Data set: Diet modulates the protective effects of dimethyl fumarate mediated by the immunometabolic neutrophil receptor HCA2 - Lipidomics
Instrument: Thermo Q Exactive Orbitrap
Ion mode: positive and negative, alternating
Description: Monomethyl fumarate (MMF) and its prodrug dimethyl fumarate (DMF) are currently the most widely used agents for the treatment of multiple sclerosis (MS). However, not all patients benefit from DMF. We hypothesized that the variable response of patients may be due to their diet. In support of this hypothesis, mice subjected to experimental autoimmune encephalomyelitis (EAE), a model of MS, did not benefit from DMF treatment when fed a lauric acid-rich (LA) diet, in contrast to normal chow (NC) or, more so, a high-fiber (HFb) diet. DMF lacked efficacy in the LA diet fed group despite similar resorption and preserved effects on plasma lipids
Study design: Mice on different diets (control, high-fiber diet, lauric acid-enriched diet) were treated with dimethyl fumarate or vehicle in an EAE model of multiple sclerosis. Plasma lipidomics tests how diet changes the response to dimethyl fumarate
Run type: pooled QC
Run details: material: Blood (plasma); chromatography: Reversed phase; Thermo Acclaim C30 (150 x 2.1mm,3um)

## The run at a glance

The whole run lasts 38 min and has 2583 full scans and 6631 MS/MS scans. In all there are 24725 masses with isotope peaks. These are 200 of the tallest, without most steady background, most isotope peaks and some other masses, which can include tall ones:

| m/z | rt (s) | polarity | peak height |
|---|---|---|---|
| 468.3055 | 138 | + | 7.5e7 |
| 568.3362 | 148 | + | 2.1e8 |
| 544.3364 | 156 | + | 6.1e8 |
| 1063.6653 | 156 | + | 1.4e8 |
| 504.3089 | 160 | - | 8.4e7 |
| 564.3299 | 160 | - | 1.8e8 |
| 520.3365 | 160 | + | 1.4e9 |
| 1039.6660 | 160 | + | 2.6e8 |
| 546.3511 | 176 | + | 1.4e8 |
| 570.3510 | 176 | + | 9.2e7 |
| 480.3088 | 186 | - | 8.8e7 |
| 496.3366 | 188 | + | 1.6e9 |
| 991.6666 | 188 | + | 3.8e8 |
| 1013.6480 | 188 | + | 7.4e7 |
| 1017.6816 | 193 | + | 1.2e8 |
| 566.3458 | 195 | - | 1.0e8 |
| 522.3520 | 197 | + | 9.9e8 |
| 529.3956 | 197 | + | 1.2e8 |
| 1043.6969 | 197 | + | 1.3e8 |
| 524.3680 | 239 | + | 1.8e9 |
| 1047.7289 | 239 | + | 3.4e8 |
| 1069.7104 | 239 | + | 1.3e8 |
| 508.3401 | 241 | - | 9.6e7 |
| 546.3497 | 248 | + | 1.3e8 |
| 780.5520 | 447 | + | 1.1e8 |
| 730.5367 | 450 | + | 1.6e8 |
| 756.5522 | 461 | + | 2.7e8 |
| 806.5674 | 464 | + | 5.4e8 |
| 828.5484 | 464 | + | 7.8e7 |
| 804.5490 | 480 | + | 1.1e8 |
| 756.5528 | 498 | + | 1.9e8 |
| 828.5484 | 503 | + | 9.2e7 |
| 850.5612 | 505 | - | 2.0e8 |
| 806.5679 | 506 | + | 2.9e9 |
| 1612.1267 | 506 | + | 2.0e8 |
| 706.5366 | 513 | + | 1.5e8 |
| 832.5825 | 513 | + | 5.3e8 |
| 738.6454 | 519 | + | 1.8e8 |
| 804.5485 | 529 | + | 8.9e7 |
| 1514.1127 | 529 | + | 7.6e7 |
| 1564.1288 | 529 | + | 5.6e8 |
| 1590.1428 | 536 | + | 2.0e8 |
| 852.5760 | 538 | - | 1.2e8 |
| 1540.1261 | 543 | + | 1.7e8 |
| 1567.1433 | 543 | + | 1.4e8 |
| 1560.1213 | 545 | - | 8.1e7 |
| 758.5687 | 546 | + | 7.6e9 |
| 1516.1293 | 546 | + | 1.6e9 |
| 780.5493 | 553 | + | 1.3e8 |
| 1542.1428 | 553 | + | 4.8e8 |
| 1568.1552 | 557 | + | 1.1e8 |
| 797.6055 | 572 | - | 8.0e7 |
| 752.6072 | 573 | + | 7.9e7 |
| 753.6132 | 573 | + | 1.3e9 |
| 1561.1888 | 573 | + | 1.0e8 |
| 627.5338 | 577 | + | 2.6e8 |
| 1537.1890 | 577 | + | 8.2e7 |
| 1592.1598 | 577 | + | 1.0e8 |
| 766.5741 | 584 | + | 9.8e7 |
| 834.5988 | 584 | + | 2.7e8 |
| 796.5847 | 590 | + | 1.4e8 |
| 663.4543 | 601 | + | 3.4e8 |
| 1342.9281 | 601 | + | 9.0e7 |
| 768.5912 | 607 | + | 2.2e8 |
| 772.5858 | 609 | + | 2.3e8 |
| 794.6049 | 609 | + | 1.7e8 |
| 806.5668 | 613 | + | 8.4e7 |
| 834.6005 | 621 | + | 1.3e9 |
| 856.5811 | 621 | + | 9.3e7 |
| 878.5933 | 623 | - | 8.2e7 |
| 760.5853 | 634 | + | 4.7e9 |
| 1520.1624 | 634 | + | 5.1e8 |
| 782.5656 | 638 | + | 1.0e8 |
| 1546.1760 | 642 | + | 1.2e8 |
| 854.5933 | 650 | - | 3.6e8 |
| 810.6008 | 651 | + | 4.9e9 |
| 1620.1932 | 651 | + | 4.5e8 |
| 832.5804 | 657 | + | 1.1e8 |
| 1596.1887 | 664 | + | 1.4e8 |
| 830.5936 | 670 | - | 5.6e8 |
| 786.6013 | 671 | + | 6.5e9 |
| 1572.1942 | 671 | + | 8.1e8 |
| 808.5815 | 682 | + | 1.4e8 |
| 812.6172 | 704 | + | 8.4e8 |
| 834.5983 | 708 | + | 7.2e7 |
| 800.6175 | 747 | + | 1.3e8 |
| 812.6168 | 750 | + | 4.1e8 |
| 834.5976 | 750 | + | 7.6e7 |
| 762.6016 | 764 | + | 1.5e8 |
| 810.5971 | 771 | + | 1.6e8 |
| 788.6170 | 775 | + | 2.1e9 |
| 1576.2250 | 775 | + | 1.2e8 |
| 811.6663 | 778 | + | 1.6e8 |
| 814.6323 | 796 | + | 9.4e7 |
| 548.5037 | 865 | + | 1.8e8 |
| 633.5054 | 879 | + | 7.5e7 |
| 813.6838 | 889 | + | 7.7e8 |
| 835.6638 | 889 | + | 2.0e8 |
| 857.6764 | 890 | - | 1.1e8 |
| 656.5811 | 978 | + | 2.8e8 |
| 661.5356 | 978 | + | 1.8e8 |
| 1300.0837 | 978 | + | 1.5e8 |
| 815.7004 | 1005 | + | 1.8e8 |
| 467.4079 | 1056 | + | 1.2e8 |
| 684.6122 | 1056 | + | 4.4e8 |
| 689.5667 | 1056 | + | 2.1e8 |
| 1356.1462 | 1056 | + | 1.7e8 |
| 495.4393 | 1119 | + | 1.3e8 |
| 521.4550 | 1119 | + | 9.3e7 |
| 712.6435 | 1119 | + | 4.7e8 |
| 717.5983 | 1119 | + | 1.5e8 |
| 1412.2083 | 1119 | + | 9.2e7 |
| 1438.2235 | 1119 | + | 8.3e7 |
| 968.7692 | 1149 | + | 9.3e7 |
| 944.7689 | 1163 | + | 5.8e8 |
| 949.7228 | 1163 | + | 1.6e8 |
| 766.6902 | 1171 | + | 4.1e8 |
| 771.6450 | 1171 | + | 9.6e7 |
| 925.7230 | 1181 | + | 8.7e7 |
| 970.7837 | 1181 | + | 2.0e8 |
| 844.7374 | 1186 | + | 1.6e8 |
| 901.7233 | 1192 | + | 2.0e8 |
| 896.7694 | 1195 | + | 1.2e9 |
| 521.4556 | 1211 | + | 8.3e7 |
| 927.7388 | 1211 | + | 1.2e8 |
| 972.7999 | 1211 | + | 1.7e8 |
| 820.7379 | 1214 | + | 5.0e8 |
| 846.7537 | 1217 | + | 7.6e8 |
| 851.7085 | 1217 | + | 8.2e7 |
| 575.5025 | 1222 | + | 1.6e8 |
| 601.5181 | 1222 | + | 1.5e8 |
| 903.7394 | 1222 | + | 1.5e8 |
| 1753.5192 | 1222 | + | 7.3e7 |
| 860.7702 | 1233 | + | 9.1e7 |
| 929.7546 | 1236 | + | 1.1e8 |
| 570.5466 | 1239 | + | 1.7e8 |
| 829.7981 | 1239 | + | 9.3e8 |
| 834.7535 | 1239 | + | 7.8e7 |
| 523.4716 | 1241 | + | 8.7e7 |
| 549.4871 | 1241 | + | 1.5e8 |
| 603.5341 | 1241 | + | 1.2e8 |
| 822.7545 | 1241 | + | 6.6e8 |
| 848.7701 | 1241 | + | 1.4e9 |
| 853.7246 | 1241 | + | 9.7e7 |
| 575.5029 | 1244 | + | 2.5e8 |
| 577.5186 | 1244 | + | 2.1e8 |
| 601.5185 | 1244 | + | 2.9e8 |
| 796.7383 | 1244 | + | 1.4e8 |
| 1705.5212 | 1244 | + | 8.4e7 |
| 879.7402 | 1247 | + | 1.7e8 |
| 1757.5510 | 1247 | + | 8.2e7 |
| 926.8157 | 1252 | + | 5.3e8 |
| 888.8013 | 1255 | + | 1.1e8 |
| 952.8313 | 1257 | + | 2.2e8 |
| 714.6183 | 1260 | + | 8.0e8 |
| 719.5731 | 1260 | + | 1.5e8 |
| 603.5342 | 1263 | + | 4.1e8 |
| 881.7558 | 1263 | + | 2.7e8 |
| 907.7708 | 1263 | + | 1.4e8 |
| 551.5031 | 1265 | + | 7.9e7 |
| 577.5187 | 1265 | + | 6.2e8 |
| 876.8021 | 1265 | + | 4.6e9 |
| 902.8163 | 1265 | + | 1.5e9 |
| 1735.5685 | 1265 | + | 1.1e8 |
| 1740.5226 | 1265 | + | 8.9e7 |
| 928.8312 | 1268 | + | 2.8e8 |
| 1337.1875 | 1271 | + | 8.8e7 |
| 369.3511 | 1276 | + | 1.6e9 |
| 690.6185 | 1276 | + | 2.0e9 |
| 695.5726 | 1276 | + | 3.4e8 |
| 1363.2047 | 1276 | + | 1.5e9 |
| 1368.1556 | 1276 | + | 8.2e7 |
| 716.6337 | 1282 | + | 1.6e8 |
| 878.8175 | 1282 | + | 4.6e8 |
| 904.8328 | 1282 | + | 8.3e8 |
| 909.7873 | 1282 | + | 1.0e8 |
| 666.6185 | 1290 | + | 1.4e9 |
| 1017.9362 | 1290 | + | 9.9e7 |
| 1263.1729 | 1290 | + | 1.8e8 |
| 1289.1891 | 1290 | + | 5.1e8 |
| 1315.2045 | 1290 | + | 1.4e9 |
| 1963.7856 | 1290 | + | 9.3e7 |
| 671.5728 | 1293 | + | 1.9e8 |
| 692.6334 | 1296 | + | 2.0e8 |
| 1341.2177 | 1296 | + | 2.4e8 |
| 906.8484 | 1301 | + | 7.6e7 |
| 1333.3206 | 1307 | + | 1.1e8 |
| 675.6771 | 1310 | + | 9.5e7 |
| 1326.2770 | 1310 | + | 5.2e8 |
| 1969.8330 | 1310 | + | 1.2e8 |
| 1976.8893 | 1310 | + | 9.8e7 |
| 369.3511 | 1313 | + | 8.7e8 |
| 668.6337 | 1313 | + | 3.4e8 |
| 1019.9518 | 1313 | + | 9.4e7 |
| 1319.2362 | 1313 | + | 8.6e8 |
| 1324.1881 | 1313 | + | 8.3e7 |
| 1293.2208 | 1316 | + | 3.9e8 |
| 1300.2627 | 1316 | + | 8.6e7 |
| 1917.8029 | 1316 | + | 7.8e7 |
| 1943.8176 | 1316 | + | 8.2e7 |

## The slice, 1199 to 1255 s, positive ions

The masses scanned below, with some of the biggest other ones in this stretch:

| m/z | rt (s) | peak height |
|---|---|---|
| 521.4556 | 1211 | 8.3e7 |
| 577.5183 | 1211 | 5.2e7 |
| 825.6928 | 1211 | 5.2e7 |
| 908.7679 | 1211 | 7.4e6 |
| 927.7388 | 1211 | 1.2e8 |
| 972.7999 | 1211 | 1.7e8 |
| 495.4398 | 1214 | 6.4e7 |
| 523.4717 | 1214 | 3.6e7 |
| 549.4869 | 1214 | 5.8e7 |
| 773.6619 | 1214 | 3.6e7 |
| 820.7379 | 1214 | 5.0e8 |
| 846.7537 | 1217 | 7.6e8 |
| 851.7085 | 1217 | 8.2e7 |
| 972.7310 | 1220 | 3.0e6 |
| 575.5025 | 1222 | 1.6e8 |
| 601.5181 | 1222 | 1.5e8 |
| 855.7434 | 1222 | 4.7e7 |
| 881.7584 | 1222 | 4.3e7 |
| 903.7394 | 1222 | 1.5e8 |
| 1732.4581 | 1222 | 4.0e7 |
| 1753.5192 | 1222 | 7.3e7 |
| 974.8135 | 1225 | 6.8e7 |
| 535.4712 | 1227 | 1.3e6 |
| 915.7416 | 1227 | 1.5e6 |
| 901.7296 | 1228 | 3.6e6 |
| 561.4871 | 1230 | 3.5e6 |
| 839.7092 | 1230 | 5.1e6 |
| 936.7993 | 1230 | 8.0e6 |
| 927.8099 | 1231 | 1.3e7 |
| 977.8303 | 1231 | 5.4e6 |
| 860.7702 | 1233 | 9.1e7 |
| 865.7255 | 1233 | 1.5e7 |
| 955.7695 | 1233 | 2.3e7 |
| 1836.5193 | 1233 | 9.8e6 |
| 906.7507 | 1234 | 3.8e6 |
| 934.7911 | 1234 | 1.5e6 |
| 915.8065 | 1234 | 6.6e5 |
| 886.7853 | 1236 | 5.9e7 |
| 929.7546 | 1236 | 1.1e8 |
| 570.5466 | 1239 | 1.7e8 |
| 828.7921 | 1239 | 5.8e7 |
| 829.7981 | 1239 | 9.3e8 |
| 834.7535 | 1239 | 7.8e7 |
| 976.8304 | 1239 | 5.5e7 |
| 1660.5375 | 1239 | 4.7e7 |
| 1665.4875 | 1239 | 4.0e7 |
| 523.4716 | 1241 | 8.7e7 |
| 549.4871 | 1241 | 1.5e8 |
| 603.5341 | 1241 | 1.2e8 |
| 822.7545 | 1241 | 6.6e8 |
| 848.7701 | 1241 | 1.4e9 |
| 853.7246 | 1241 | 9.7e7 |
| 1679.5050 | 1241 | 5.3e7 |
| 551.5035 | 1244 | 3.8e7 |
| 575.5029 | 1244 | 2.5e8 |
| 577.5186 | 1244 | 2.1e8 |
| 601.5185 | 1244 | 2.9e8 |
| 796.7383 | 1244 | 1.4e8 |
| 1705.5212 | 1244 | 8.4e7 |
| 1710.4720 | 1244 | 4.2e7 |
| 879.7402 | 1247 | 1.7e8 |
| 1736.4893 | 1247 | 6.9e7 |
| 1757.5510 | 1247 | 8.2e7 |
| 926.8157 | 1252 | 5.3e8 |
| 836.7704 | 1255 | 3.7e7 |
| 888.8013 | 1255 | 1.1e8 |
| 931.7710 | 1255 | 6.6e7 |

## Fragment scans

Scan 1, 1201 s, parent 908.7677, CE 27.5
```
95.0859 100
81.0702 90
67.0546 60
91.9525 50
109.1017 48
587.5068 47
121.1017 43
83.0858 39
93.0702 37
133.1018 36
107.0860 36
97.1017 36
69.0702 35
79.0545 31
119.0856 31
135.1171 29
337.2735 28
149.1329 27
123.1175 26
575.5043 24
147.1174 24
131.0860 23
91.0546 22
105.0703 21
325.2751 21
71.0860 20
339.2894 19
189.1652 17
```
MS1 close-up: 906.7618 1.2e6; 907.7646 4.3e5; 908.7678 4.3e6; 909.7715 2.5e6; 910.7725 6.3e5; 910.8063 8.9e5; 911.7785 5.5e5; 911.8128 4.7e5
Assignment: Tentative composition C58H102NO6+.
Assigned peaks: 67.0546 = C5H7+; 69.0702 = C5H9+; 71.0860 = C5H11+; 79.0545 = C6H7+; 81.0702 = C6H9+; 83.0858 = C6H11+; 91.0546 = C7H7+; 93.0702 = C7H9+; 95.0859 = C7H11+; 97.1017 = C7H13+; 105.0703 = C8H9+; 107.0860 = C8H11+; 109.1017 = C8H13+; 119.0856 = C9H11+; 121.1017 = C9H13+; 123.1175 = C9H15+; 131.0860 = C10H11+; 133.1018 = C10H13+; 135.1171 = C10H15+; 147.1174 = C11H15+; 149.1329 = C11H17+; 189.1652 = C14H21+; 325.2751 = C20H37O3+; 337.2735 = C21H37O3+; 339.2894 = C21H39O3+; 575.5043 = C37H67O4+; 587.5068 = C38H67O4+

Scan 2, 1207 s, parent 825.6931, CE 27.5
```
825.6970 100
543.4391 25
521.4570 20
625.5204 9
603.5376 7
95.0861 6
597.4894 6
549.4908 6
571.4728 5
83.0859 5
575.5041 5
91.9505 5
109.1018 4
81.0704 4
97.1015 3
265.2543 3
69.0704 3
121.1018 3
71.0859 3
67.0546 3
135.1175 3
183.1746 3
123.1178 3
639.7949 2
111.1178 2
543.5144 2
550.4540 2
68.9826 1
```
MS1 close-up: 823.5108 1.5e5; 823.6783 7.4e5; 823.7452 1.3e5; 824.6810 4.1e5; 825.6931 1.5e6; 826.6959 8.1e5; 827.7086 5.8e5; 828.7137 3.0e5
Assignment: Ion C51H94NaO6+, likely [M+Na]+ of C51H94O6; structure open.
Assigned peaks: 67.0546 = C5H7+; 69.0704 = C5H9+; 71.0859 = C5H11+; 81.0704 = C6H9+; 83.0859 = C6H11+; 95.0861 = C7H11+; 97.1015 = C7H13+; 109.1018 = C8H13+; 111.1178 = C8H15+; 121.1018 = C9H13+; 123.1178 = C9H15+; 135.1175 = C10H15+; 183.1746 = C12H23O+; 265.2543 = C18H33O+; 597.4894 = C37H66NaO4+; 625.5204 = C39H70NaO4+; 825.6970 = C51H94NaO6+ precursor

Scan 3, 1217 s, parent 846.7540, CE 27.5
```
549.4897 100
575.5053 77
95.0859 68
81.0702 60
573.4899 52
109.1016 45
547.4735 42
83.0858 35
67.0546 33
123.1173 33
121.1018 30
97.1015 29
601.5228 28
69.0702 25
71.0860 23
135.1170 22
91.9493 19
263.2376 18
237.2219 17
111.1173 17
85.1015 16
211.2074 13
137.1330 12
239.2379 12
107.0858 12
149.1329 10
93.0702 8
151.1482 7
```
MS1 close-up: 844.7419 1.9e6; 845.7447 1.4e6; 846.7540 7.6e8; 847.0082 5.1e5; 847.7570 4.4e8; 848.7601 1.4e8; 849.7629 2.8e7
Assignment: [M+NH4]+ of TG 50:3, C53H96O6 (rule-based lipid annotation).
Assigned peaks: 67.0546 = C5H7+; 69.0702 = C5H9+; 71.0860 = C5H11+; 81.0702 = C6H9+; 83.0858 = C6H11+; 85.1015 = C6H13+; 93.0702 = C7H9+; 95.0859 = C7H11+; 97.1015 = C7H13+; 107.0858 = C8H11+; 109.1016 = C8H13+; 111.1173 = C8H15+; 121.1018 = C9H13+; 123.1173 = C9H15+; 135.1170 = C10H15+; 137.1330 = C10H17+; 149.1329 = C11H17+; 151.1482 = C11H19+; 211.2074 = C14H27O+; 237.2219 = C16H29O+; 239.2379 = C16H31O+; 263.2376 = C18H31O+; 547.4735 = C35H63O4+; 549.4897 = C35H65O4+; 573.4899 = C37H65O4+; 575.5053 = C37H67O4+; 601.5228 = C39H69O4+

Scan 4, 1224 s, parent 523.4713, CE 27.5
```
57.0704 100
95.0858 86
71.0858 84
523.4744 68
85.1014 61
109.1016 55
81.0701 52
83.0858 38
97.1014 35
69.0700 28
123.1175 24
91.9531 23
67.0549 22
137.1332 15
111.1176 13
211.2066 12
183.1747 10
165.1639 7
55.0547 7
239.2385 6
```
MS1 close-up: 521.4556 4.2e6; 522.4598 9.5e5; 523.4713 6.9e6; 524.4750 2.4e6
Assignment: Composition C33H63O4+; not identified further.
Assigned peaks: 55.0547 = C4H7+; 57.0704 = C4H9+; 67.0549 = C5H7+; 69.0700 = C5H9+; 71.0858 = C5H11+; 81.0701 = C6H9+; 83.0858 = C6H11+; 85.1014 = C6H13+; 95.0858 = C7H11+; 97.1014 = C7H13+; 109.1016 = C8H13+; 111.1176 = C8H15+; 123.1175 = C9H15+; 137.1332 = C10H17+; 165.1639 = C12H21+; 183.1747 = C12H23O+; 211.2066 = C14H27O+; 239.2385 = C16H31O+; 523.4744 = C33H63O4+ precursor

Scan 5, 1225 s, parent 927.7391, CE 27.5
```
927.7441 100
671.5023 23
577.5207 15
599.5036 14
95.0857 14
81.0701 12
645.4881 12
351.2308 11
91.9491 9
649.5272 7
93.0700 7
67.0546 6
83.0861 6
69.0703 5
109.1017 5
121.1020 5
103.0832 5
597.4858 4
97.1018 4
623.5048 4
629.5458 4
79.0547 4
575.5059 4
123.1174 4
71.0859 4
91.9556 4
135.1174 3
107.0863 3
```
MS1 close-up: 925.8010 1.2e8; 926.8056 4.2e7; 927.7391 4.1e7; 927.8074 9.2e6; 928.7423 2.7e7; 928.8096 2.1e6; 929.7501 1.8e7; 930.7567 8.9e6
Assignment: Tentative composition C59H100NaO6+.
Assigned peaks: 67.0546 = C5H7+; 69.0703 = C5H9+; 71.0859 = C5H11+; 79.0547 = C6H7+; 81.0701 = C6H9+; 83.0861 = C6H11+; 93.0700 = C7H9+; 95.0857 = C7H11+; 97.1018 = C7H13+; 107.0863 = C8H11+; 109.1017 = C8H13+; 121.1020 = C9H13+; 123.1174 = C9H15+; 135.1174 = C10H15+; 629.5458 = C39H74NaO4+; 671.5023 = C43H68NaO4+; 927.7441 = C59H100NaO6+ precursor

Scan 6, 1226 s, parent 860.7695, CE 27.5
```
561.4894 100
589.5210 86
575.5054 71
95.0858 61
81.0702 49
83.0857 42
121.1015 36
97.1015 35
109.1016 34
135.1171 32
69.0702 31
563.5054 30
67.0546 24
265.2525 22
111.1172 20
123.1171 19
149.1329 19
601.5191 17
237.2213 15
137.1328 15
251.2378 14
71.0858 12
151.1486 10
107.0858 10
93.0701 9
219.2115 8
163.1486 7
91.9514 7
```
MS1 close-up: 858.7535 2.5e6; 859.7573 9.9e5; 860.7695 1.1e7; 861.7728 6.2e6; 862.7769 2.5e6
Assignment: Lipid: TG 51:3 (C54H98O6, [M+NH4]+).
Assigned peaks: 67.0546 = C5H7+; 69.0702 = C5H9+; 71.0858 = C5H11+; 81.0702 = C6H9+; 83.0857 = C6H11+; 93.0701 = C7H9+; 95.0858 = C7H11+; 97.1015 = C7H13+; 107.0858 = C8H11+; 109.1016 = C8H13+; 111.1172 = C8H15+; 121.1015 = C9H13+; 123.1171 = C9H15+; 135.1171 = C10H15+; 137.1328 = C10H17+; 149.1329 = C11H17+; 151.1486 = C11H19+; 163.1486 = C12H19+; 219.2115 = C16H27+; 237.2213 = C16H29O+; 251.2378 = C17H31O+; 265.2525 = C18H33O+; 561.4894 = C36H65O4+; 563.5054 = C36H67O4+; 575.5054 = C37H67O4+; 589.5210 = C38H69O4+; 601.5191 = C39H69O4+

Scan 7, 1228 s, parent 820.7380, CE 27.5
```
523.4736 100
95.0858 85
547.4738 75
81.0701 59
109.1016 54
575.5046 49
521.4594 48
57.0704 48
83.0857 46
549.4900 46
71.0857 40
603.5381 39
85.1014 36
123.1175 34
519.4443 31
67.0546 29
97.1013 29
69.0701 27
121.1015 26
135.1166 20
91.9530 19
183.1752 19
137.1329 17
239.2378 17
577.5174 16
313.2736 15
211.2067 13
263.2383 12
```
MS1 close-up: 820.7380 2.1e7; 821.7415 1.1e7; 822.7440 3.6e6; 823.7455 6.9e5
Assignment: This mass peaks at the same time as that of scan 2, and together they fit one molecule, C51H94O6, as [M+Na]+ there and [M+NH4]+ here. Level 3: TG 48:2 | C51H94O6 | [M+NH4]+. Only the total of carbons and double bonds is known.
Assigned peaks: 57.0704 = C4H9+; 67.0546 = C5H7+; 69.0701 = C5H9+; 71.0857 = C5H11+; 81.0701 = C6H9+; 83.0857 = C6H11+; 85.1014 = C6H13+; 95.0858 = C7H11+; 97.1013 = C7H13+; 109.1016 = C8H13+; 121.1015 = C9H13+; 123.1175 = C9H15+; 135.1166 = C10H15+; 137.1329 = C10H17+; 183.1752 = C12H23O+; 211.2067 = C14H27O+; 239.2378 = C16H31O+; 263.2383 = C18H31O+; 313.2736 = C19H37O3+; 519.4443 = C33H59O4+; 521.4594 = C33H61O4+; 523.4736 = C33H63O4+; 547.4738 = C35H63O4+; 549.4900 = C35H65O4+; 575.5046 = C37H67O4+; 577.5174 = C37H69O4+; 603.5381 = C39H71O4+

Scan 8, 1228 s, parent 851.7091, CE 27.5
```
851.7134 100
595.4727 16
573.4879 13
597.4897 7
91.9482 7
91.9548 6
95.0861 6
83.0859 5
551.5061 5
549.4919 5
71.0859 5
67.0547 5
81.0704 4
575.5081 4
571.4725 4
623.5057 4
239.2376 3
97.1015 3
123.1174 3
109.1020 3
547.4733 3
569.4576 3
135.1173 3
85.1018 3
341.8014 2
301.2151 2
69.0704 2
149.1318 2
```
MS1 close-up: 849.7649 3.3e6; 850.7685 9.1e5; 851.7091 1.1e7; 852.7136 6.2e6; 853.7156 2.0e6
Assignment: Appears at about the same time as scan 3, and together they fit one molecule, C53H96O6, as [M+NH4]+ there and [M+Na]+ here. The ion is then C53H96NaO6+.
Assigned peaks: 67.0547 = C5H7+; 69.0704 = C5H9+; 71.0859 = C5H11+; 81.0704 = C6H9+; 83.0859 = C6H11+; 85.1018 = C6H13+; 95.0861 = C7H11+; 97.1015 = C7H13+; 109.1020 = C8H13+; 123.1174 = C9H15+; 135.1173 = C10H15+; 149.1318 = C11H17+; 239.2376 = C16H31O+; 549.4919 = C35H65O4+; 575.5081 = C37H67O4+; 595.4727 = C37H64NaO4+; 623.5057 = C39H68NaO4+; 851.7134 = C53H96NaO6+ precursor

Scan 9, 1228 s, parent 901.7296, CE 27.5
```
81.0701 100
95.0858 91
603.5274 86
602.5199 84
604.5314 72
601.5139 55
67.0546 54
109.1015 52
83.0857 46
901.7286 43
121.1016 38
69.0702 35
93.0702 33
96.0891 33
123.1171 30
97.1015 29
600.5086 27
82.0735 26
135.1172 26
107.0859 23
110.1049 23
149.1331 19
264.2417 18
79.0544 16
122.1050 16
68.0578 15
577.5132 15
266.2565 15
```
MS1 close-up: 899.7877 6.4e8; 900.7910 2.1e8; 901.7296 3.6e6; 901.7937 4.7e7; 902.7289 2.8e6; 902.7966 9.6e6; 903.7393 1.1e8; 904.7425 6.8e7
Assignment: Tentative composition C57H98NaO6+.
Assigned peaks: 67.0546 = C5H7+; 69.0702 = C5H9+; 79.0544 = C6H7+; 81.0701 = C6H9+; 83.0857 = C6H11+; 93.0702 = C7H9+; 95.0858 = C7H11+; 97.1015 = C7H13+; 107.0859 = C8H11+; 109.1015 = C8H13+; 121.1016 = C9H13+; 123.1171 = C9H15+; 135.1172 = C10H15+; 149.1331 = C11H17+; 601.5139 = C37H70NaO4+; 901.7286 = C57H98NaO6+ precursor

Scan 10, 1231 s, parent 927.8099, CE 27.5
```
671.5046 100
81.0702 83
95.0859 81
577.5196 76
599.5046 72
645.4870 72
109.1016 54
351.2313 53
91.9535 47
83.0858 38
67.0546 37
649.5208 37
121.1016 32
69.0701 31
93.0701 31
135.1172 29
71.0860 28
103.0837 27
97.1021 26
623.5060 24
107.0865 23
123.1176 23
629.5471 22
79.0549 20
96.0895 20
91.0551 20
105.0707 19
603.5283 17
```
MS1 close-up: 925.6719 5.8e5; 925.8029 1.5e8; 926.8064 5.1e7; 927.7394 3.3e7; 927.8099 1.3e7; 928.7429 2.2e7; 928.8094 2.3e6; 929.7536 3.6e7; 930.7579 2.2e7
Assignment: Composition C58H107N2O6+; not identified further. Another ion of the same compound would help confirm this. The spectrum may be mixed.
Assigned peaks: 67.0546 = C5H7+; 69.0701 = C5H9+; 71.0860 = C5H11+; 79.0549 = C6H7+; 81.0702 = C6H9+; 83.0858 = C6H11+; 91.0551 = C7H7+; 93.0701 = C7H9+; 95.0859 = C7H11+; 97.1021 = C7H13+; 105.0707 = C8H9+; 107.0865 = C8H11+; 109.1016 = C8H13+; 121.1016 = C9H13+; 123.1176 = C9H15+; 135.1172 = C10H15+; 603.5283 = C34H71N2O6+; 623.5060 = C36H67N2O6+; 629.5471 = C36H73N2O6+; 645.4870 = C38H65N2O6+; 649.5208 = C38H69N2O6+

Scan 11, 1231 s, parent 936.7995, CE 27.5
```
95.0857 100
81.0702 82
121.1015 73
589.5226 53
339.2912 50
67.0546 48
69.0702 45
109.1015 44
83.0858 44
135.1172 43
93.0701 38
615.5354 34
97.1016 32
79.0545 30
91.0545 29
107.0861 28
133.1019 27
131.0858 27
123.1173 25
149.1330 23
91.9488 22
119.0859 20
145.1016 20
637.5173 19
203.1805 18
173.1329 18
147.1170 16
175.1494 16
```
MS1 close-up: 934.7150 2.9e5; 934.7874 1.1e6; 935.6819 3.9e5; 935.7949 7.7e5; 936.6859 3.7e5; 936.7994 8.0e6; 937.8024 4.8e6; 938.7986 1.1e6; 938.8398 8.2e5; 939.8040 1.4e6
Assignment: Tentative composition C60H106NO6+.
Assigned peaks: 67.0546 = C5H7+; 69.0702 = C5H9+; 79.0545 = C6H7+; 81.0702 = C6H9+; 83.0858 = C6H11+; 91.0545 = C7H7+; 93.0701 = C7H9+; 95.0857 = C7H11+; 97.1016 = C7H13+; 107.0861 = C8H11+; 109.1015 = C8H13+; 119.0859 = C9H11+; 121.1015 = C9H13+; 123.1173 = C9H15+; 131.0858 = C10H11+; 133.1019 = C10H13+; 135.1172 = C10H15+; 145.1016 = C11H13+; 147.1170 = C11H15+; 149.1330 = C11H17+; 173.1329 = C13H17+; 175.1494 = C13H19+; 203.1805 = C15H23+; 339.2912 = C21H39O3+; 589.5226 = C38H69O4+; 615.5354 = C40H71O4+; 637.5173 = C42H69O4+

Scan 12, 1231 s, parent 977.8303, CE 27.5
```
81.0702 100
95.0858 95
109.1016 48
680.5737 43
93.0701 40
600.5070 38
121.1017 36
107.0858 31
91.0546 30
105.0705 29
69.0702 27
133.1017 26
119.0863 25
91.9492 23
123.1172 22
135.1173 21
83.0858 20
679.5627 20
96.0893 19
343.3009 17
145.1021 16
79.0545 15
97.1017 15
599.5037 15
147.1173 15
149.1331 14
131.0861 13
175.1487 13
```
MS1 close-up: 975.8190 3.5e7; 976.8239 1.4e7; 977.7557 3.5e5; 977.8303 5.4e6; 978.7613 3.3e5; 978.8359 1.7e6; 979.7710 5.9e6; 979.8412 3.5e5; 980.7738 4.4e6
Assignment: Tentative composition C62H109N2O6+. Another ion of the same compound would help confirm this.
Assigned peaks: 69.0702 = C5H9+; 79.0545 = C6H7+; 81.0702 = C6H9+; 83.0858 = C6H11+; 91.0546 = C7H7+; 93.0701 = C7H9+; 95.0858 = C7H11+; 97.1017 = C7H13+; 105.0705 = C8H9+; 107.0858 = C8H11+; 109.1016 = C8H13+; 119.0863 = C9H11+; 121.1017 = C9H13+; 123.1172 = C9H15+; 131.0861 = C10H11+; 133.1017 = C10H13+; 135.1173 = C10H15+; 145.1021 = C11H13+; 147.1173 = C11H15+; 149.1331 = C11H17+; 175.1487 = C13H19+; 343.3009 = C24H39O+; 679.5627 = C40H75N2O6+

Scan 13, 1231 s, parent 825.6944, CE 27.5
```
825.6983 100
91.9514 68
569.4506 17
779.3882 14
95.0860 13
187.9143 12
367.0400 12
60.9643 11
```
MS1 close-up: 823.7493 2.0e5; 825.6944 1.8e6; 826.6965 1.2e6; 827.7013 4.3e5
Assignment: Elutes with scan 7, and together they fit one molecule, C51H94O6, as [M+NH4]+ there and [M+Na]+ here. So this ion is probably C51H94NaO6+.

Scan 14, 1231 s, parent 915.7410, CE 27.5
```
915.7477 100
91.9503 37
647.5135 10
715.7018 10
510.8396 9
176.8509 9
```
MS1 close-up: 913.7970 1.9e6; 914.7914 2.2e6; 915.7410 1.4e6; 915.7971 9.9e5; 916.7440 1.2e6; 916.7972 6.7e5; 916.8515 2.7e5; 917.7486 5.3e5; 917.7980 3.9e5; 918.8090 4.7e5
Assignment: Composition C58H100NaO6+; not identified further. Another ion of the same compound would help confirm this.

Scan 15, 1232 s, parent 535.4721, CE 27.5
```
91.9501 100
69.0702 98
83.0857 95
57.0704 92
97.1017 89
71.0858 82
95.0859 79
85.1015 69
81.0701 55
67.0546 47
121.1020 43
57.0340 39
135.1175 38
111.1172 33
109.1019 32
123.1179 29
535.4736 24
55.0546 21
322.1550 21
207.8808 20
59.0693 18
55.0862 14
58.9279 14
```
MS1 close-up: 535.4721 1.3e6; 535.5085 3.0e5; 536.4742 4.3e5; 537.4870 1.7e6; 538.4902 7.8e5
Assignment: Composition C34H63O4+; not identified further. Likely class: Glycerolipids.
Assigned peaks: 55.0546 = C4H7+; 57.0340 = C3H5O+; 57.0704 = C4H9+; 67.0546 = C5H7+; 69.0702 = C5H9+; 71.0858 = C5H11+; 81.0701 = C6H9+; 83.0857 = C6H11+; 85.1015 = C6H13+; 95.0859 = C7H11+; 97.1017 = C7H13+; 109.1019 = C8H13+; 111.1172 = C8H15+; 121.1020 = C9H13+; 123.1179 = C9H15+; 135.1175 = C10H15+; 535.4736 = C34H63O4+ precursor

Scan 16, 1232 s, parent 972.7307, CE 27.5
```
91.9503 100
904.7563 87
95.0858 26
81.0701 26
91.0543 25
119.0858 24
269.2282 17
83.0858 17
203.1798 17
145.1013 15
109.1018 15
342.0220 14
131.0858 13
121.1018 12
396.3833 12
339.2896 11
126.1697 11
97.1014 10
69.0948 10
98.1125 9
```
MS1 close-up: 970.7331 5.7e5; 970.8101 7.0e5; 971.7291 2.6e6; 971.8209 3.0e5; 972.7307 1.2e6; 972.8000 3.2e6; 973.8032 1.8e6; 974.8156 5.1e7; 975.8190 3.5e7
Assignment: By mass alone: 145.1013 C11H13+, 131.0858 C10H11+, 121.1018 C9H13+, 119.0858 C9H11+, 109.1018 C8H13+, 97.1014 C7H13+, 95.0858 C7H11+, 91.0543 C7H7+, 83.0858 C6H11+, 81.0701 C6H9+. Often a marker: 91.0543 (benzyl or tropylium); isomers are possible. The spectrum may be mixed.

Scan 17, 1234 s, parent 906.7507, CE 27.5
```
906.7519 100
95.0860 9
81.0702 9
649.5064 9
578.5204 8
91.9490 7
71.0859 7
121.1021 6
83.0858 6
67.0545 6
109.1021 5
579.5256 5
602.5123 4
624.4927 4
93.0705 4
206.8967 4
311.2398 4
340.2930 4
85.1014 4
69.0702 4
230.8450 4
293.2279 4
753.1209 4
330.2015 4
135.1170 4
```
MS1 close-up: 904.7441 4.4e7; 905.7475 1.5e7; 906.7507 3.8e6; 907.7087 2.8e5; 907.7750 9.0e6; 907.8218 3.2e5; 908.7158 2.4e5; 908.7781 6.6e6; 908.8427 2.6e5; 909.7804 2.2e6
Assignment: Tentative composition C58H100NO6+. This scan alone may not settle the call.
Assigned peaks: 67.0545 = C5H7+; 69.0702 = C5H9+; 71.0859 = C5H11+; 81.0702 = C6H9+; 83.0858 = C6H11+; 85.1014 = C6H13+; 93.0705 = C7H9+; 95.0860 = C7H11+; 109.1021 = C8H13+; 121.1021 = C9H13+; 135.1170 = C10H15+; 293.2279 = C22H29+; 311.2398 = C22H31O+; 578.5204 = C36H68NO4+; 602.5123 = C38H68NO4+; 649.5064 = C42H67NO4+•; 906.7519 = C58H100NO6+ precursor

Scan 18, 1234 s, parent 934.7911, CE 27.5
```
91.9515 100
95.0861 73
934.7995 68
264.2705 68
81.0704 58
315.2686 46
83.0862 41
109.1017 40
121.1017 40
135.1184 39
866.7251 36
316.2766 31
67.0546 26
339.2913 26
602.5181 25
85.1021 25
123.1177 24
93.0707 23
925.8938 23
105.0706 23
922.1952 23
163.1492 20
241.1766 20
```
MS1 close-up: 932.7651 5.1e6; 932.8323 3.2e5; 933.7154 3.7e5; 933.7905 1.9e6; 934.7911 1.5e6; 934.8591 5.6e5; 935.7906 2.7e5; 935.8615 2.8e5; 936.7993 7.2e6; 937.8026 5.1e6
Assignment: Composition C61H105O6+; not identified further. What was isolated is the M+1 isotope of that ion.

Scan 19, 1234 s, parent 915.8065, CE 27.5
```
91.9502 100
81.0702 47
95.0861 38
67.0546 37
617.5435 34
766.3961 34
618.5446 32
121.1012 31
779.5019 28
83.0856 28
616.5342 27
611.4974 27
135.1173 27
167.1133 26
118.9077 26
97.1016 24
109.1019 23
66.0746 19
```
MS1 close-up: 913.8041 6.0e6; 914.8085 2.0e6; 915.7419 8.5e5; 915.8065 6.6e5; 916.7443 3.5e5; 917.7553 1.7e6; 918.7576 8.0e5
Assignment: Tentative composition C57H107N2O6+. Another ion of the same compound would help confirm this. The spectrum may be mixed.
Assigned peaks: 67.0546 = C5H7+; 81.0702 = C6H9+; 83.0856 = C6H11+; 95.0861 = C7H11+; 97.1016 = C7H13+; 109.1019 = C8H13+; 121.1012 = C9H13+; 135.1173 = C10H15+; 611.4974 = C35H67N2O6+; 616.5342 = C39H70NO4+; 617.5435 = C35H73N2O6+; 618.5446 = C39H72NO4+

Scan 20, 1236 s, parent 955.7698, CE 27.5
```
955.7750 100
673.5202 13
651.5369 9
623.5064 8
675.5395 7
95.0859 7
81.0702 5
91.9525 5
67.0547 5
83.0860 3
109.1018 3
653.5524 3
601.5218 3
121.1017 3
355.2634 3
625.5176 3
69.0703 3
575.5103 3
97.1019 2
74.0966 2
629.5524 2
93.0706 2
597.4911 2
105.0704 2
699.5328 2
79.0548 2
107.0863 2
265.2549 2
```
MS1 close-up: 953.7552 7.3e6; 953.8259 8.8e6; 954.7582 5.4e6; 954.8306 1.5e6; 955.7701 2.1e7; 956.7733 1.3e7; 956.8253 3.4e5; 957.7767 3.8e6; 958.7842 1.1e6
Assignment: Ion C61H104NaO6+, likely [M+Na]+ of C61H104O6; structure open.
Assigned peaks: 67.0547 = C5H7+; 69.0703 = C5H9+; 79.0548 = C6H7+; 81.0702 = C6H9+; 83.0860 = C6H11+; 93.0706 = C7H9+; 95.0859 = C7H11+; 97.1019 = C7H13+; 105.0704 = C8H9+; 107.0863 = C8H11+; 109.1018 = C8H13+; 121.1017 = C9H13+; 265.2549 = C18H33O+; 699.5328 = C45H72NaO4+; 955.7750 = C61H104NaO6+ precursor

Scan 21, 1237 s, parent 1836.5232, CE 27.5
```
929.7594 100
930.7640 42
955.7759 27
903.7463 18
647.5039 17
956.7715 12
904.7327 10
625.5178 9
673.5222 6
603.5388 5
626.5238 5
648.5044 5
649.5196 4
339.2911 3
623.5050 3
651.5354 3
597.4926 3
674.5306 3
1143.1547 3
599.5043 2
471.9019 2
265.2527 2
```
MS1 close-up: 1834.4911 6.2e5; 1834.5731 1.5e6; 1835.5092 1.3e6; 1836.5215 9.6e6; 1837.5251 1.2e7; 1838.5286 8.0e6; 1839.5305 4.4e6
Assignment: Composition C118H204NaO12+; not identified further. Another ion of the same compound would help confirm this. Some main peaks are unassigned, so the spectrum may be mixed.

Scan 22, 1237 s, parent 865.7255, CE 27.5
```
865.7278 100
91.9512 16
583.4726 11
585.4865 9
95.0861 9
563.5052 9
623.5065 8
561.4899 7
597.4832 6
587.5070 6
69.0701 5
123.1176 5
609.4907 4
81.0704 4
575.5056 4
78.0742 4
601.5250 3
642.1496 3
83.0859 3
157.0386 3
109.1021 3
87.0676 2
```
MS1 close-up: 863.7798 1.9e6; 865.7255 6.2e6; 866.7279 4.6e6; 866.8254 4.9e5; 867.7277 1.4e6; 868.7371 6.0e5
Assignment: Elutes with scan 6, and the two masses fit one molecule, C54H98O6, as [M+NH4]+ there and [M+Na]+ here. So this ion is probably C54H98NaO6+.
Assigned peaks: 69.0701 = C5H9+; 81.0704 = C6H9+; 83.0859 = C6H11+; 95.0861 = C7H11+; 109.1021 = C8H13+; 123.1176 = C9H15+; 597.4832 = C37H66NaO4+; 601.5250 = C39H69O4+; 609.4907 = C38H66NaO4+; 623.5065 = C39H68NaO4+; 865.7278 = C54H98NaO6+ precursor

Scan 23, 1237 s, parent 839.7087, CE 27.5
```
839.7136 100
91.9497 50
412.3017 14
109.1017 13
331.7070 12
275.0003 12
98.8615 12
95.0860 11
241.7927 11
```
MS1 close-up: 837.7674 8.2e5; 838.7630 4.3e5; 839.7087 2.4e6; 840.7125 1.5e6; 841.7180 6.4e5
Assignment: Composition C52H96NaO6+; not identified further. Another ion of the same compound would help confirm this.

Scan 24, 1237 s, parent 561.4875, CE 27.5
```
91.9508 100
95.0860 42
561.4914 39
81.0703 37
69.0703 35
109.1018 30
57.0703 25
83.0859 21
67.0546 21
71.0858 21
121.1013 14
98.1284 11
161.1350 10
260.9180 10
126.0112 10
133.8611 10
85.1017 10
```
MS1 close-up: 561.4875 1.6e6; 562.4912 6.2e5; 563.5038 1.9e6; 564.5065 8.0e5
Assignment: Tentative composition C36H65O4+. The call may need more than this one scan.
Assigned peaks: 57.0703 = C4H9+; 67.0546 = C5H7+; 69.0703 = C5H9+; 71.0858 = C5H11+; 81.0703 = C6H9+; 83.0859 = C6H11+; 85.1017 = C6H13+; 95.0860 = C7H11+; 109.1018 = C8H13+; 121.1013 = C9H13+; 561.4914 = C36H65O4+ precursor

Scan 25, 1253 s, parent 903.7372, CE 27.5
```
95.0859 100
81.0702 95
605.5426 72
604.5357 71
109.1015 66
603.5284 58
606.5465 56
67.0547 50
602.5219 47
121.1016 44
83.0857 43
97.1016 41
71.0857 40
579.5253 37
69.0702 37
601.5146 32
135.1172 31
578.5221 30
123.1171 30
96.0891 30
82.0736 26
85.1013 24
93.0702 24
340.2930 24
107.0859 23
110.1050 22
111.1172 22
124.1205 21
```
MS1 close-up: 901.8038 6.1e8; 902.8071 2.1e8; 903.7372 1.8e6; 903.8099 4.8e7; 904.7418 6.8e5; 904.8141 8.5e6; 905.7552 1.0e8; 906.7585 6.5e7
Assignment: Ion C57H100NaO6+, likely [M+Na]+ of C57H100O6; structure open. The spectrum may be mixed.
Assigned peaks: 67.0547 = C5H7+; 69.0702 = C5H9+; 71.0857 = C5H11+; 81.0702 = C6H9+; 83.0857 = C6H11+; 85.1013 = C6H13+; 93.0702 = C7H9+; 95.0859 = C7H11+; 97.1016 = C7H13+; 107.0859 = C8H11+; 109.1015 = C8H13+; 111.1172 = C8H15+; 121.1016 = C9H13+; 123.1171 = C9H15+; 135.1172 = C10H15+; 601.5146 = C37H70NaO4+

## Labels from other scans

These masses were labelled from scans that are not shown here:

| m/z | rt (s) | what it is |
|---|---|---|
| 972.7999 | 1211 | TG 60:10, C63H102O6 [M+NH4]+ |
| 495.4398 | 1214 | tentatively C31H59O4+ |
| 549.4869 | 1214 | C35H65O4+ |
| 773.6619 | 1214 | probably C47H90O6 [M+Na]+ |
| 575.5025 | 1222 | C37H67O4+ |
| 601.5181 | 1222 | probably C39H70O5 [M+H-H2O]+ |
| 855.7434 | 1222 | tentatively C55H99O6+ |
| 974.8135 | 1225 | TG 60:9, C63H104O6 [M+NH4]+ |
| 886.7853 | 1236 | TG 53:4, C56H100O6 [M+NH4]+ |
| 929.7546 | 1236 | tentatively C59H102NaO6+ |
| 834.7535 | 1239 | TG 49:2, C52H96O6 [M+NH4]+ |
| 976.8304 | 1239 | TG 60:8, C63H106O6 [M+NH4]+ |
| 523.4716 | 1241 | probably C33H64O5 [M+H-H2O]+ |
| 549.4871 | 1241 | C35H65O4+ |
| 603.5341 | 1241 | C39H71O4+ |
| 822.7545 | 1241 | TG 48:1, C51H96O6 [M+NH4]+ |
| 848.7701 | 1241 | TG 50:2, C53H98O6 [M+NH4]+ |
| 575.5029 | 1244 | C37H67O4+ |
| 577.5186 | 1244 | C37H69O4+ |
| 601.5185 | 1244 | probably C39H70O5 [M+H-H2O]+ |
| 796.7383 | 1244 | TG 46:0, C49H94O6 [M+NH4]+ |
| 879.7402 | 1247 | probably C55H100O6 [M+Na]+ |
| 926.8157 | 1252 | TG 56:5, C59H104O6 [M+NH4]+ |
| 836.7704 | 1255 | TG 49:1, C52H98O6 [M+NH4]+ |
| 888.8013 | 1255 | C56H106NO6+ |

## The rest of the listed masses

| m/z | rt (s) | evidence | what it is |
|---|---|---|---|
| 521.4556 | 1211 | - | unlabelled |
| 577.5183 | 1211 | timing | probably an in-source fragment of the molecule that gives 820.7379 (TG 48:2) |
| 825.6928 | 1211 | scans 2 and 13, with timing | probably [M+Na]+ of the molecule that gives 820.7379 (TG 48:2) |
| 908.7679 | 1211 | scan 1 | tentatively C58H102NO6+ |
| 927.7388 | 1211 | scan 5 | tentatively C59H100NaO6+ |
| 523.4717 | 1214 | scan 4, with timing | C33H63O4+, probably an in-source fragment of the molecule that gives 820.7379 (TG 48:2) |
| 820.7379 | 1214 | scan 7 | TG 48:2, C51H94O6 [M+NH4]+ |
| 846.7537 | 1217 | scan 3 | TG 50:3, C53H96O6 [M+NH4]+ |
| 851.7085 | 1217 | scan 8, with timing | probably [M+Na]+ of the molecule that gives 846.7537 (TG 50:3) |
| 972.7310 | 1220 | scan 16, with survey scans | probably an isotope peak of 971.7277 |
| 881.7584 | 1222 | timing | probably [M+H]+ of the molecule that gives 903.7394 (C57H100O6) |
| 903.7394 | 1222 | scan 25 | probably C57H100O6 [M+Na]+ (the spectrum may be mixed) |
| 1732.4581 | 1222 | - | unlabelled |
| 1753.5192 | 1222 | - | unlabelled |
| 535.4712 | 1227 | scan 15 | C34H63O4+ |
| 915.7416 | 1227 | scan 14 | probably C58H100NaO6+ |
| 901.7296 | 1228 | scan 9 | tentatively C57H98NaO6+ |
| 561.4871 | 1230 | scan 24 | tentatively C36H65O4+ |
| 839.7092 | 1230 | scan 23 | probably C52H96NaO6+ |
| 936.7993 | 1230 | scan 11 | tentatively C60H106NO6+ |
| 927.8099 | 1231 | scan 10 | probably C58H107N2O6+ (the spectrum may be mixed) |
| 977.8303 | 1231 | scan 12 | tentatively C62H109N2O6+ |
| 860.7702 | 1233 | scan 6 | TG 51:3, C54H98O6 [M+NH4]+ |
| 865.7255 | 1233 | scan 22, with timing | probably [M+Na]+ of the molecule that gives 860.7702 (TG 51:3) |
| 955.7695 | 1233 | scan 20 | probably C61H104O6 [M+Na]+ |
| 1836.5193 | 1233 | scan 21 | probably C118H204NaO12+ (the spectrum may be mixed) |
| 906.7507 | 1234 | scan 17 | tentatively C58H100NO6+ |
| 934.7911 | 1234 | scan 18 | perhaps an isotope peak of C61H105O6+ |
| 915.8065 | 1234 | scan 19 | tentatively C57H107N2O6+ (the spectrum may be mixed) |
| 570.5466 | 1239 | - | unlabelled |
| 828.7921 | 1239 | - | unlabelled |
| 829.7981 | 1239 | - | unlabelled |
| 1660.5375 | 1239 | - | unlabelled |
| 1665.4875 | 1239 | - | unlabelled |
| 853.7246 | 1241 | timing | probably [M+Na]+ of the molecule that gives 848.7701 (TG 50:2) |
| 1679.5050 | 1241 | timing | probably [2M+NH4]+ of the molecule that gives 848.7701 (TG 50:2) |
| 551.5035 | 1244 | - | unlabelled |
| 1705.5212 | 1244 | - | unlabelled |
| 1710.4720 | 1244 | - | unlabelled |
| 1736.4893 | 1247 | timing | probably [2M+Na]+ of the molecule that gives 879.7402 (C55H100O6) |
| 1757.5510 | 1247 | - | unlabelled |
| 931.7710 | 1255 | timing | probably [M+Na]+ of the molecule that gives 926.8157 (TG 56:5) |

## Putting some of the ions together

- At 1214 s, 4 masses probably come from one molecule, TG 48:2 (C51H94O6): 820.7379 [M+NH4]+, 825.6928 [M+Na]+, 523.4717 fragment and 577.5183 fragment.
- At 1217 s, 2 masses probably come from one molecule, TG 50:3 (C53H96O6): 846.7537 [M+NH4]+ and 851.7085 [M+Na]+.
- At 1222 s, 2 masses probably come from one molecule, C57H100O6: 903.7394 [M+Na]+ and 881.7584 [M+H]+.
- At 1233 s, 2 masses probably come from one molecule, TG 51:3 (C54H98O6): 860.7702 [M+NH4]+ and 865.7255 [M+Na]+.
- At 1241 s, 3 masses probably come from one molecule, TG 50:2 (C53H98O6): 848.7701 [M+NH4]+, 853.7246 [M+Na]+ and 1679.5050 [2M+NH4]+.
- At 1247 s, 2 masses probably come from one molecule, C55H100O6: 879.7402 [M+Na]+ and 1736.4893 [2M+Na]+.
- At 1252 s, 2 masses probably come from one molecule, TG 56:5 (C59H104O6): 926.8157 [M+NH4]+ and 931.7710 [M+Na]+.